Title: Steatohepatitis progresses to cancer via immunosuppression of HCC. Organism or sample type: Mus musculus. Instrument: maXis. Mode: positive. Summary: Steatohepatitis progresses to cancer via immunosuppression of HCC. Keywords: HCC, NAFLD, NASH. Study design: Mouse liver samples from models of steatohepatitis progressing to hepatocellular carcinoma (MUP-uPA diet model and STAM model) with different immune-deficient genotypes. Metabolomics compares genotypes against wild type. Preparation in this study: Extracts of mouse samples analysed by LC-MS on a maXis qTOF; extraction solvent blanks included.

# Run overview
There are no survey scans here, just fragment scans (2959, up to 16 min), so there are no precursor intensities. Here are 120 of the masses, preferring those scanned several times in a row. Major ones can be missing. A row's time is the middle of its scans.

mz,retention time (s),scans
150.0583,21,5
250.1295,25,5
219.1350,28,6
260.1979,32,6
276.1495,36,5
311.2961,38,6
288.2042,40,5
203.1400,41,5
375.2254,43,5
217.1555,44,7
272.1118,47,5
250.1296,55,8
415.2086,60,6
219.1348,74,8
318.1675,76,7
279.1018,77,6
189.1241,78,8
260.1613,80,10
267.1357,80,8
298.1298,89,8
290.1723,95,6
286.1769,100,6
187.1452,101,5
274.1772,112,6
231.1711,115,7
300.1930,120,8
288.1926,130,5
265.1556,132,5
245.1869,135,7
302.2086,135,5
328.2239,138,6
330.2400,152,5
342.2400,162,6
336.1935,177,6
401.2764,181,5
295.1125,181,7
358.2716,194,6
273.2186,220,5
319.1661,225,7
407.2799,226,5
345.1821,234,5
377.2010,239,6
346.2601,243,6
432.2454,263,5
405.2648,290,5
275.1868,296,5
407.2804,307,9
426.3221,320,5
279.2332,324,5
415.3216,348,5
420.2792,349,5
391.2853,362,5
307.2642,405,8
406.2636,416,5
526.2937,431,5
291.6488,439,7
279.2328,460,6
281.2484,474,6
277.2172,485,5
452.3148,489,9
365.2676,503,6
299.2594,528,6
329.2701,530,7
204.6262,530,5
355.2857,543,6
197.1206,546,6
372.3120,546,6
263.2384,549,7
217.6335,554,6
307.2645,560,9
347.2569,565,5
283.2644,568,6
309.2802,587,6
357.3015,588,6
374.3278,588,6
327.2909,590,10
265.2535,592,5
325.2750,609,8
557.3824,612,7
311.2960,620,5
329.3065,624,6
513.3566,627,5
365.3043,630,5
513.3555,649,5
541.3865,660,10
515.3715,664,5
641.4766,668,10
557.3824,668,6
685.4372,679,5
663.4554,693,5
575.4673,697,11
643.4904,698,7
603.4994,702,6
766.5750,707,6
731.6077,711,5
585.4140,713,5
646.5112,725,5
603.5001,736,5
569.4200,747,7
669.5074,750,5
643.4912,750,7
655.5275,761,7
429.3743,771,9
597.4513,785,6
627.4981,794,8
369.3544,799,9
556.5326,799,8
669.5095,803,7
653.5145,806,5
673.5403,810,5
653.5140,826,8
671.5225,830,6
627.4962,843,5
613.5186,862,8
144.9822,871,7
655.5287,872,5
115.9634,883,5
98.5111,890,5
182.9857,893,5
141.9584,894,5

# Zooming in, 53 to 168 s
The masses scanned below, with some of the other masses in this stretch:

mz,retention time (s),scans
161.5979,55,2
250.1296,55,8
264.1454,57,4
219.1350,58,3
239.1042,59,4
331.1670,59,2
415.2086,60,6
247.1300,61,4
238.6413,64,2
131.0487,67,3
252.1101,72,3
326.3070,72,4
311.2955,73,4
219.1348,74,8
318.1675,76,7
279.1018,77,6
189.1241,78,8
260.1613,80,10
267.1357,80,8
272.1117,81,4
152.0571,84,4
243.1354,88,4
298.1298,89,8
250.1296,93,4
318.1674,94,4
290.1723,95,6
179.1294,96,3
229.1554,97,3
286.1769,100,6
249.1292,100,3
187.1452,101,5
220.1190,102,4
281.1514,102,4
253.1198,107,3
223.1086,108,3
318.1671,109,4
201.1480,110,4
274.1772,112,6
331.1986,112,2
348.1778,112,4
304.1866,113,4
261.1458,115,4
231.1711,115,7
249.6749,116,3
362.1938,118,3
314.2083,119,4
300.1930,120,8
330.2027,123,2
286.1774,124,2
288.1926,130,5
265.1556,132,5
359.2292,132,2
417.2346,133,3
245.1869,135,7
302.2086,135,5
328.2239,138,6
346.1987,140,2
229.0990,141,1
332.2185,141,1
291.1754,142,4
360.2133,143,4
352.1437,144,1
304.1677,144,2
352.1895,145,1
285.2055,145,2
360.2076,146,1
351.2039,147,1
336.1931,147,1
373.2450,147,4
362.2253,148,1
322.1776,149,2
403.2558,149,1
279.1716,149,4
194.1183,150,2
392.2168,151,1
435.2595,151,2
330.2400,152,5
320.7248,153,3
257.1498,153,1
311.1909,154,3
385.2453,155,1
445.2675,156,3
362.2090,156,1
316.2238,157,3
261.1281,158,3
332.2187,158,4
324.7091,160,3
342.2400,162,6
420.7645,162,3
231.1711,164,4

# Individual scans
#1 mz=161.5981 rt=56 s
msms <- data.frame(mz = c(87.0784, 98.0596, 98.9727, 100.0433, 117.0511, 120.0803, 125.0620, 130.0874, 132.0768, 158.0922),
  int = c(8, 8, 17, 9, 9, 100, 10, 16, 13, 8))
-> No formula scored well. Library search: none.

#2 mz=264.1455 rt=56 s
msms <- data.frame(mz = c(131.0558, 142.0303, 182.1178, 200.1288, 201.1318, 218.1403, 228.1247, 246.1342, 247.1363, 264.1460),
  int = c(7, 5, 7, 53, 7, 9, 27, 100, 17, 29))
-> Ion C11H22NO6+, likely [M+H]+ of C11H21NO6; structure open. Likely class: Carboxylic acids and derivatives. This scan alone may not settle the call.
Peaks: 264.1460: C11H22NO6+ (precursor); 246.1342: C11H20NO5+ loss of H2O; 182.1178: C10H16NO2+
Candidates for C11H21NO6 [M+H]+, with the chance of each: CC(C)CC(NCC(=O)C(O)C(O)CO)C(=O)O, p=0.17; CC(C)CC(NCC1(O)OCC(O)C1O)C(=O)O (in silico), p=0.05; not listed, p=0.78

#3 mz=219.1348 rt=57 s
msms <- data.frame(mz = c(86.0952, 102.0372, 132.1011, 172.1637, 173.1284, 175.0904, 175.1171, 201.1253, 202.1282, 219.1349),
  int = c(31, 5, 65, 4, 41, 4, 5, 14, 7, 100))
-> Ion C9H19N2O4+, likely [M+H]+ of C9H18N2O4; structure open. Likely class: Carboxylic acids and derivatives. This scan alone may not settle the call.
Peaks: 219.1349: C9H19N2O4+ (precursor); 173.1284: C8H17N2O2+ loss of CH2O2; 132.1011: C6H14NO2+ loss of C3H5NO2
Candidates for C9H18N2O4 [M+H]+, with the chance of each: Serylleucine, CC(C)CC(NC(=O)C(N)CO)C(=O)O, p=0.31; Ser-Ile, CCC(C)C(NC(=O)C(N)CO)C(=O)O, p=0.08; not listed, p=0.61

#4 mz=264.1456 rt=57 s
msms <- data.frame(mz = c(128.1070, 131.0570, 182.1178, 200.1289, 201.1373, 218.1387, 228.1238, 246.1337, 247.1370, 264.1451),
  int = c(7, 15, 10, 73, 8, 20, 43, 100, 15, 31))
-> Ion C11H22NO6+, likely [M+H]+ of C11H21NO6; structure open. Likely class: Carboxylic acids and derivatives. This scan alone may not settle the call.
Peaks: 264.1451: C11H22NO6+ (precursor); 246.1337: C11H20NO5+ loss of H2O; 218.1387: C10H20NO4+ loss of CH2O2; 182.1178: C10H16NO2+; 128.1070: C7H14NO+
Candidates for C11H21NO6 [M+H]+, with the chance of each: CC(C)CC(NCC(=O)C(O)C(O)CO)C(=O)O, p=0.17; CC(C)CC(NCC1(O)OCC(O)C1O)C(=O)O (in silico), p=0.05; not listed, p=0.78

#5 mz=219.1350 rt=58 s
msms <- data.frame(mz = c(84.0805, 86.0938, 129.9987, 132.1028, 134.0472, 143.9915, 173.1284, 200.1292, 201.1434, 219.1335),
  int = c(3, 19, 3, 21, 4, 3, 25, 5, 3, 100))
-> [M+H]+ of C9H18N2O4; a weak lead is Serylleucine, CC(C)CC(NC(=O)C(N)CO)C(=O)O or something close to it.

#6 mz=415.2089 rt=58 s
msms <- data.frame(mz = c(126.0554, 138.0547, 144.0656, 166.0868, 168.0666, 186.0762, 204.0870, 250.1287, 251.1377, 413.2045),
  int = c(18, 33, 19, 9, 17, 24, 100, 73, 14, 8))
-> By mass alone: 144.0656 C6H10NO3+, 138.0547 C7H8NO2+, 126.0554 C6H8NO2+. No formula scored well. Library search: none.

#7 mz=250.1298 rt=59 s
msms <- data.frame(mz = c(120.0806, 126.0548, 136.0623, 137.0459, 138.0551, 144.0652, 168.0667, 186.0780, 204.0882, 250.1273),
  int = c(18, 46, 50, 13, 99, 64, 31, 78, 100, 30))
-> The ion is C10H20NO6+. This scan alone may not settle the call.

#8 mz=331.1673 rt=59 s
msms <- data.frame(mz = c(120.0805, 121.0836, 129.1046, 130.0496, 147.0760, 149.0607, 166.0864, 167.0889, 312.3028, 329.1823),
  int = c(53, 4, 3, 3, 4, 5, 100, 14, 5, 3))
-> The ion is C18H23N2O4+. This scan alone may not settle the call.
Peaks: 166.0864: C9H12NO2+; 120.0805: C8H10N+

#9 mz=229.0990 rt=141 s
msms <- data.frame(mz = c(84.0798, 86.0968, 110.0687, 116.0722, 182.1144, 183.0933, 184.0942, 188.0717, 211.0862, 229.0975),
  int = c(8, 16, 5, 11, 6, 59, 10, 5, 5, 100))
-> The ion is C13H13N2O2+. This scan alone may not settle the call.

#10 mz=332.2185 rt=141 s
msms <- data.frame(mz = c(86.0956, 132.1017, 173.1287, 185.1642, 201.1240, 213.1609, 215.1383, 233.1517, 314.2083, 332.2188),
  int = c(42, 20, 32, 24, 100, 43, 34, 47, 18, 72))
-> Ion C15H30N3O5+, likely [M+H]+ of C15H29N3O5; structure open.
Peaks: 332.2188: C15H30N3O5+ (precursor); 314.2083: C15H28N3O4+ loss of H2O; 233.1517: C13H19N3O+•; 215.1383: C10H19N2O3+; 185.1642: C10H21N2O+; 173.1287: C8H17N2O2+; 132.1017: C6H14NO2+; 86.0956: C5H12N+

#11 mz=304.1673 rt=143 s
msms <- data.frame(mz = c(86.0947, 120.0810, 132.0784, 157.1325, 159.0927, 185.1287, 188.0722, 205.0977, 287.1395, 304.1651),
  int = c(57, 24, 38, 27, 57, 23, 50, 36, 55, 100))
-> The ion is C16H22N3O3+. This scan alone may not settle the call.

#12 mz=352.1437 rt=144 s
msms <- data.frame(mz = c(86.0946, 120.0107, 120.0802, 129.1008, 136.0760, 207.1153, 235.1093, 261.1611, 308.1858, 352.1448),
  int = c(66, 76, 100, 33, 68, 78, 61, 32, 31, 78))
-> By mass alone: 136.0760 C8H10NO+, 120.0802 C8H10N+. No formula scored well. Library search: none.

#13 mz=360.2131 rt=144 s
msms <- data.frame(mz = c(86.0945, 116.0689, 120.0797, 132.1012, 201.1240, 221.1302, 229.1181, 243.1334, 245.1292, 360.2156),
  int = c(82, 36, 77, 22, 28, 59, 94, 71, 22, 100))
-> No formula scored well. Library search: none.

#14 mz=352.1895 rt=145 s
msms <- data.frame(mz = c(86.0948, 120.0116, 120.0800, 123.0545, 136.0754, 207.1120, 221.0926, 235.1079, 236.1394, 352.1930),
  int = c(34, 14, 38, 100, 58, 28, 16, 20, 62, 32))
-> Tentative composition C17H26N3O5+.
Peaks: 236.1394: C12H18N3O2+; 235.1079: C12H15N2O3+; 221.0926: C11H13N2O3+; 207.1120: C11H15N2O2+; 136.0754: C8H10NO+; 123.0545: C6H7N2O+; 120.0800: C8H10N+

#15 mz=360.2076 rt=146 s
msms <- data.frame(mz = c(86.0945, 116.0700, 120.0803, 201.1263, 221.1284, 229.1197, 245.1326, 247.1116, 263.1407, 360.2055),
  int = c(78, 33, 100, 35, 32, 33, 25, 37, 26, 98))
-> By mass alone: 120.0803 C8H10N+, 116.0700 C5H10NO2+. No formula scored well. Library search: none.

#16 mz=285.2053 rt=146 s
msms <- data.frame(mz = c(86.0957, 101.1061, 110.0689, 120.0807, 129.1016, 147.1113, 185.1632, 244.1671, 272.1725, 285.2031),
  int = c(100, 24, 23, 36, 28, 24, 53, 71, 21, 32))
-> By mass alone: 120.0807 C8H10N+, 86.0957 C5H12N+. No formula scored well. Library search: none.

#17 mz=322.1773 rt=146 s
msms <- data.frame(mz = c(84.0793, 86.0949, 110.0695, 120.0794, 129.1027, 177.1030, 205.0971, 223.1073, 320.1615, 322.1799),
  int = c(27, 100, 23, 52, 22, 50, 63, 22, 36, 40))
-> Tentative composition C16H24N3O4+.

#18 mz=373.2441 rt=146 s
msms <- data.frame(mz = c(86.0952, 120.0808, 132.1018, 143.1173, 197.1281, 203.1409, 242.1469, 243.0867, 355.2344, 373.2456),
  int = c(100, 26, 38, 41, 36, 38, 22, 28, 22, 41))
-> Ion C17H33N4O5+, likely [M+H]+ of C17H32N4O5; structure open.
Peaks: 373.2456: C17H33N4O5+ (precursor); 355.2344: C17H31N4O4+ loss of H2O; 203.1409: C12H17N3+•; 197.1281: C10H17N2O2+; 143.1173: C7H15N2O+; 132.1018: C6H14NO2+; 120.0808: C8H10N+

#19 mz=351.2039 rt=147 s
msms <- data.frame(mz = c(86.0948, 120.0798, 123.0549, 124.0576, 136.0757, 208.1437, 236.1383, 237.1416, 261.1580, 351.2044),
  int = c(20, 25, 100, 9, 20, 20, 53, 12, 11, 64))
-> By mass alone: 136.0757 C8H10NO+, 120.0798 C8H10N+. Candidate ion formulas, none certain: C17H27N4O4+ 0.26. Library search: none.

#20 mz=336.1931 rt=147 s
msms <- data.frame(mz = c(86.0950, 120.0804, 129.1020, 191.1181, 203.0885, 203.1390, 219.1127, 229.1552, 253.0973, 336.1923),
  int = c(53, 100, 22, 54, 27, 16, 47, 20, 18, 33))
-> Ion C17H26N3O4+, likely [M+H]+ of C17H25N3O4; structure open.
Peaks: 336.1923: C17H26N3O4+ (precursor); 229.1552: C11H21N2O3+; 219.1127: C12H15N2O2+; 203.1390: C9H19N2O3+; 191.1181: C11H15N2O+; 129.1020: C6H13N2O+; 120.0804: C8H10N+
Candidates for C17H25N3O4 [M+H]+, with the chance of each: Phe-Ala-Val, CC(NC(=O)C(N)Cc1ccccc1)C(=O)NC(C(=O)O)C(C)C, p=0.14; Leu-Phe-Gly, CC(C)CC(N)C(=O)NC(Cc1ccccc1)C(=O)NCC(=O)O, p=0.05; Leu-Gly-Phe, CC(C)CC(N)C(=O)NCC(=O)NC(Cc1ccccc1)C(=O)O, p=0.05; Gly-Leu-Phe, CC(C)CC(NC(=O)CN)C(=O)NC(Cc1ccccc1)C(=O)O, p=0.04; CCCC(NC(=O)C(C)NC(=O)C(N)Cc1ccccc1)C(=O)O (in silico), p=0.03; not listed, p=0.69

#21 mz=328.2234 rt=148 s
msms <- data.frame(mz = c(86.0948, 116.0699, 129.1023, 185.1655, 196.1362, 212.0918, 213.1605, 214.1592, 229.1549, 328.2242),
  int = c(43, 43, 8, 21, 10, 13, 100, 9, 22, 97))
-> The ion is C16H30N3O4+. This scan alone may not settle the call.

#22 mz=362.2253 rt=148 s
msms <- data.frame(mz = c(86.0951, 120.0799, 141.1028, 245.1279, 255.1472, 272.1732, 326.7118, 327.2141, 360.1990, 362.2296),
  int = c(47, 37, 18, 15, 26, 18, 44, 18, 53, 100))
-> By mass alone: 120.0799 C8H10N+. No formula scored well. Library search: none.

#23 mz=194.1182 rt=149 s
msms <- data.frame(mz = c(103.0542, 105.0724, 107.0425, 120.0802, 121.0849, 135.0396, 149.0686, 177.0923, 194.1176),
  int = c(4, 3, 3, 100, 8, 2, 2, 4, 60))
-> Ion C11H16NO2+, likely [M+H]+ of C11H15NO2; structure open. This scan alone may not settle the call.
Peaks: 194.1176: C11H16NO2+ (precursor); 120.0802: C8H10N+ loss of C3H6O2
Candidates for C11H15NO2 [M+H]+, with the chance of each: Ethyl L-phenylalanate, CCOC(=O)C(N)Cc1ccccc1, p=0.39; not listed, p=0.61

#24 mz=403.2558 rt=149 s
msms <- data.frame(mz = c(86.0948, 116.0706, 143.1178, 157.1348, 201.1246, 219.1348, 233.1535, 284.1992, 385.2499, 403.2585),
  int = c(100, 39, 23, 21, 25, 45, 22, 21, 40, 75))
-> By mass alone: 143.1178 C7H15N2O+, 116.0706 C5H10NO2+. No formula scored well. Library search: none.

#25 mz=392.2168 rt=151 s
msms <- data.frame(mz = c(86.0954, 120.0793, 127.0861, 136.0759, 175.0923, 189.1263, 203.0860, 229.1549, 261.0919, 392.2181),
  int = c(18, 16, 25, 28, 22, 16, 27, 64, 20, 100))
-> [M+H]+ of C20H29N3O5; a weak lead is Tyr-Pro-Ile, CCC(C)C(NC(=O)C1CCCN1C(=O)C(N)Cc1ccc(O)cc1)C(=O)O or something close to it.
Peaks: 392.2181: C20H30N3O5+ (precursor); 229.1549: C11H21N2O3+; 203.0860: C16H11+; 189.1263: C13H17O+; 136.0759: C8H10NO+; 127.0861: C6H11N2O+; 86.0954: C5H12N+
Candidates for C20H29N3O5 [M+H]+, with the chance of each: Tyr-Pro-Ile, CCC(C)C(NC(=O)C1CCCN1C(=O)C(N)Cc1ccc(O)cc1)C(=O)O, p=0.08; Tyr-Pro-Leu, CC(C)CC(NC(=O)C1CCCN1C(=O)C(N)Cc1ccc(O)cc1)C(=O)O, p=0.07; not listed, p=0.85

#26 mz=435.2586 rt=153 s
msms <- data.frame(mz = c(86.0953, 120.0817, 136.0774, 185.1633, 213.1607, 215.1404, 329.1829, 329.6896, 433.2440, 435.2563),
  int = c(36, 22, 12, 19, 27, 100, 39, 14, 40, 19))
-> No formula scored well. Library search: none.

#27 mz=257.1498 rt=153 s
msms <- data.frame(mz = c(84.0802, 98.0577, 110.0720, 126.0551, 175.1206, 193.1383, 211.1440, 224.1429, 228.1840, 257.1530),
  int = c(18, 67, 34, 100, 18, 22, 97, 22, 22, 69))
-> Neutral losses: CH2O2 to 211.1440. By mass alone: 126.0551 C6H8NO2+, 84.0802 C5H10N+. No formula scored well. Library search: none.

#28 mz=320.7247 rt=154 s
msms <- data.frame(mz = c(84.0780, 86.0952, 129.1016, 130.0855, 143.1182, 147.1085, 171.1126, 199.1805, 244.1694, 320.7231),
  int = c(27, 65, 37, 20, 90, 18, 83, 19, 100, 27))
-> No formula scored well. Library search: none.

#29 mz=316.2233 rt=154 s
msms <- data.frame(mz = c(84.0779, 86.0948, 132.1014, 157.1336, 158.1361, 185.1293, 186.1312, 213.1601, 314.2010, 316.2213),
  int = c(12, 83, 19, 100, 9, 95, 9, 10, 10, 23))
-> Tentative composition C15H30N3O4+. This scan alone may not settle the call.

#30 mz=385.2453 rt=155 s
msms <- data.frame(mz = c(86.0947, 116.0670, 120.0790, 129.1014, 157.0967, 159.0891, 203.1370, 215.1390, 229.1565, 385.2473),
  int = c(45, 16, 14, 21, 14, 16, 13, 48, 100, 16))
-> The ion is C18H33N4O5+. This scan alone may not settle the call.

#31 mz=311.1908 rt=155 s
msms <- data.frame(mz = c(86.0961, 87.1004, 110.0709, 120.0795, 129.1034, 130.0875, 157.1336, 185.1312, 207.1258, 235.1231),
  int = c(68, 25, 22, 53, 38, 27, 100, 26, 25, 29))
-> By mass alone: 157.1336 C8H17N2O+, 110.0709 C5H8N3+, 86.0961 C5H12N+. No formula scored well. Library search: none.

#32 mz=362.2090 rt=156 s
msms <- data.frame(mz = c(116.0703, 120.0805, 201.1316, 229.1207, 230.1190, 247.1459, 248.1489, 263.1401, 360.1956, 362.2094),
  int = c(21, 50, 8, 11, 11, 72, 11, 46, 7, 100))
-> By mass alone: 120.0805 C8H10N+, 116.0703 C5H10NO2+. Candidate ion formulas, none certain: C17H33NO5P+ 0.25. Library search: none.

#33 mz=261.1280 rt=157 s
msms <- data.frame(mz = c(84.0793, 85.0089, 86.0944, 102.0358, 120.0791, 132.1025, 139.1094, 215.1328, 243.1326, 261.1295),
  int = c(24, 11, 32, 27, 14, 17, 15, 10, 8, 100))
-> No formula scored well. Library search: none.

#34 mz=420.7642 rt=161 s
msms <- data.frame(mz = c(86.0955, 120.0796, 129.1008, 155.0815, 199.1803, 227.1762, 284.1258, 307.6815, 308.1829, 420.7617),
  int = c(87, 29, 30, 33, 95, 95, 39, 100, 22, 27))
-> By mass alone: 155.0815 C7H11N2O2+, 86.0955 C5H12N+. No formula scored well. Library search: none.

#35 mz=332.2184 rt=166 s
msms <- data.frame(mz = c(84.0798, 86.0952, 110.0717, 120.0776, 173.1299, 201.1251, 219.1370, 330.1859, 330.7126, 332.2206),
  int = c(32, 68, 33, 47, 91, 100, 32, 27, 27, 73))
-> By mass alone: 84.0798 C5H10N+. No formula scored well. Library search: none.

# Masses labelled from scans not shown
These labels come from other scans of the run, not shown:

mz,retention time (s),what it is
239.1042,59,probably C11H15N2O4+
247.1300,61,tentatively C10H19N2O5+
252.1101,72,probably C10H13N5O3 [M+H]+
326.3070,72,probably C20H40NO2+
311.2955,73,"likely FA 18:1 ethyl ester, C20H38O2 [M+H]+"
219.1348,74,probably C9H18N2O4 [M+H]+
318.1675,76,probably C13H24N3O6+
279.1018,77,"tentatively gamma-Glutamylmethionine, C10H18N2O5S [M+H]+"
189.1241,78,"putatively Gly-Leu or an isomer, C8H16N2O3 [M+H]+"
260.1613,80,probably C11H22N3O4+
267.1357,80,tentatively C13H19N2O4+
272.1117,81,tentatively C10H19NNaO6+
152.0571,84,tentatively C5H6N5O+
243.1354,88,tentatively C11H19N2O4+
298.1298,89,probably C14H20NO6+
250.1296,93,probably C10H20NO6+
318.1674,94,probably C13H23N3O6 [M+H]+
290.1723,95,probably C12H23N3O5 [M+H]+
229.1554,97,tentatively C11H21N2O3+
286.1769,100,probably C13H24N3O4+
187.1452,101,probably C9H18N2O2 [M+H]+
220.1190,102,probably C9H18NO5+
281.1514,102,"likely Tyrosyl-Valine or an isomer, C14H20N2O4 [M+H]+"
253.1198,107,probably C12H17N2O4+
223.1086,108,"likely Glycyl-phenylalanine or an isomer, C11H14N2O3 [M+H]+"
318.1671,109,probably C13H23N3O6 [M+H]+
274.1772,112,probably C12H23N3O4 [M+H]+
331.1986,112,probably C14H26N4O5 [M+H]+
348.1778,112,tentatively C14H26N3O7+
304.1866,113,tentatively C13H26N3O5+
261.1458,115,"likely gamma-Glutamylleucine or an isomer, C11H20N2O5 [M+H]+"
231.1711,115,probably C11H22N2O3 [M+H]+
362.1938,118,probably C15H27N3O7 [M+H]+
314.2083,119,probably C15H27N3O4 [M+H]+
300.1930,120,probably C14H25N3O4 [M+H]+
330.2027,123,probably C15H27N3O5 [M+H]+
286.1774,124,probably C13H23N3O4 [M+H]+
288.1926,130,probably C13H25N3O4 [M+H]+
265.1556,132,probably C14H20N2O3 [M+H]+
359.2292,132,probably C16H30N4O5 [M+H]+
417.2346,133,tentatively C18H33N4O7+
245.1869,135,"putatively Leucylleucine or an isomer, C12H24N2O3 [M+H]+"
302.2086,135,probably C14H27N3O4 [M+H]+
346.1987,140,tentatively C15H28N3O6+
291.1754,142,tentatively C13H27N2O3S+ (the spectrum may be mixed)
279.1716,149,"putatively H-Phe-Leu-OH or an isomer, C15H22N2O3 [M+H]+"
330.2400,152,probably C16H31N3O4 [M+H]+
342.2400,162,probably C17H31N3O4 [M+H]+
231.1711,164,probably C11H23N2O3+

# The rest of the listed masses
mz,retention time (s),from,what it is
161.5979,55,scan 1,not assigned
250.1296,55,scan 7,probably C10H20NO6+
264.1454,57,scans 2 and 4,probably C11H21NO6 [M+H]+
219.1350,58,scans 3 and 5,"tentatively Serylleucine or an isomer, C9H18N2O4 [M+H]+"
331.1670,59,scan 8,probably C18H23N2O4+
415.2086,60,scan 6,not assigned
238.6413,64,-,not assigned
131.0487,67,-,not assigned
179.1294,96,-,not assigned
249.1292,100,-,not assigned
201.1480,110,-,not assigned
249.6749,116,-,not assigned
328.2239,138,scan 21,probably C16H30N3O4+
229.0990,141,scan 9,probably C13H13N2O2+
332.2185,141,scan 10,probably C15H29N3O5 [M+H]+
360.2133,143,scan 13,not assigned
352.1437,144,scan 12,not assigned
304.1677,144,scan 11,probably C16H22N3O3+
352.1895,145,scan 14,tentatively C17H26N3O5+
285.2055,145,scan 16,not assigned
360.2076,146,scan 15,not assigned
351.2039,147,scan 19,not assigned
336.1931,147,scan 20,probably C17H25N3O4 [M+H]+
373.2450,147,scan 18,probably C17H32N4O5 [M+H]+
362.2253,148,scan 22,not assigned
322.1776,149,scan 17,tentatively C16H24N3O4+
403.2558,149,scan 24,not assigned
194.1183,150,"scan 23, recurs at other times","probably C11H15NO2 [M+H]+ (perhaps background, or a peak's tail)"
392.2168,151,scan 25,"tentatively Tyr-Pro-Ile or an isomer, C20H29N3O5 [M+H]+"
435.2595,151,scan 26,not assigned
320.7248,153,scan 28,not assigned
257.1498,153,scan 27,not assigned
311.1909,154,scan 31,not assigned
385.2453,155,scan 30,probably C18H33N4O5+
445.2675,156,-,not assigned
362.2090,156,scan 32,not assigned
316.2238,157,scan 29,tentatively C15H30N3O4+
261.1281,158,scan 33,not assigned
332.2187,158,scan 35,not assigned
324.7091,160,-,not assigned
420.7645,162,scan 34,not assigned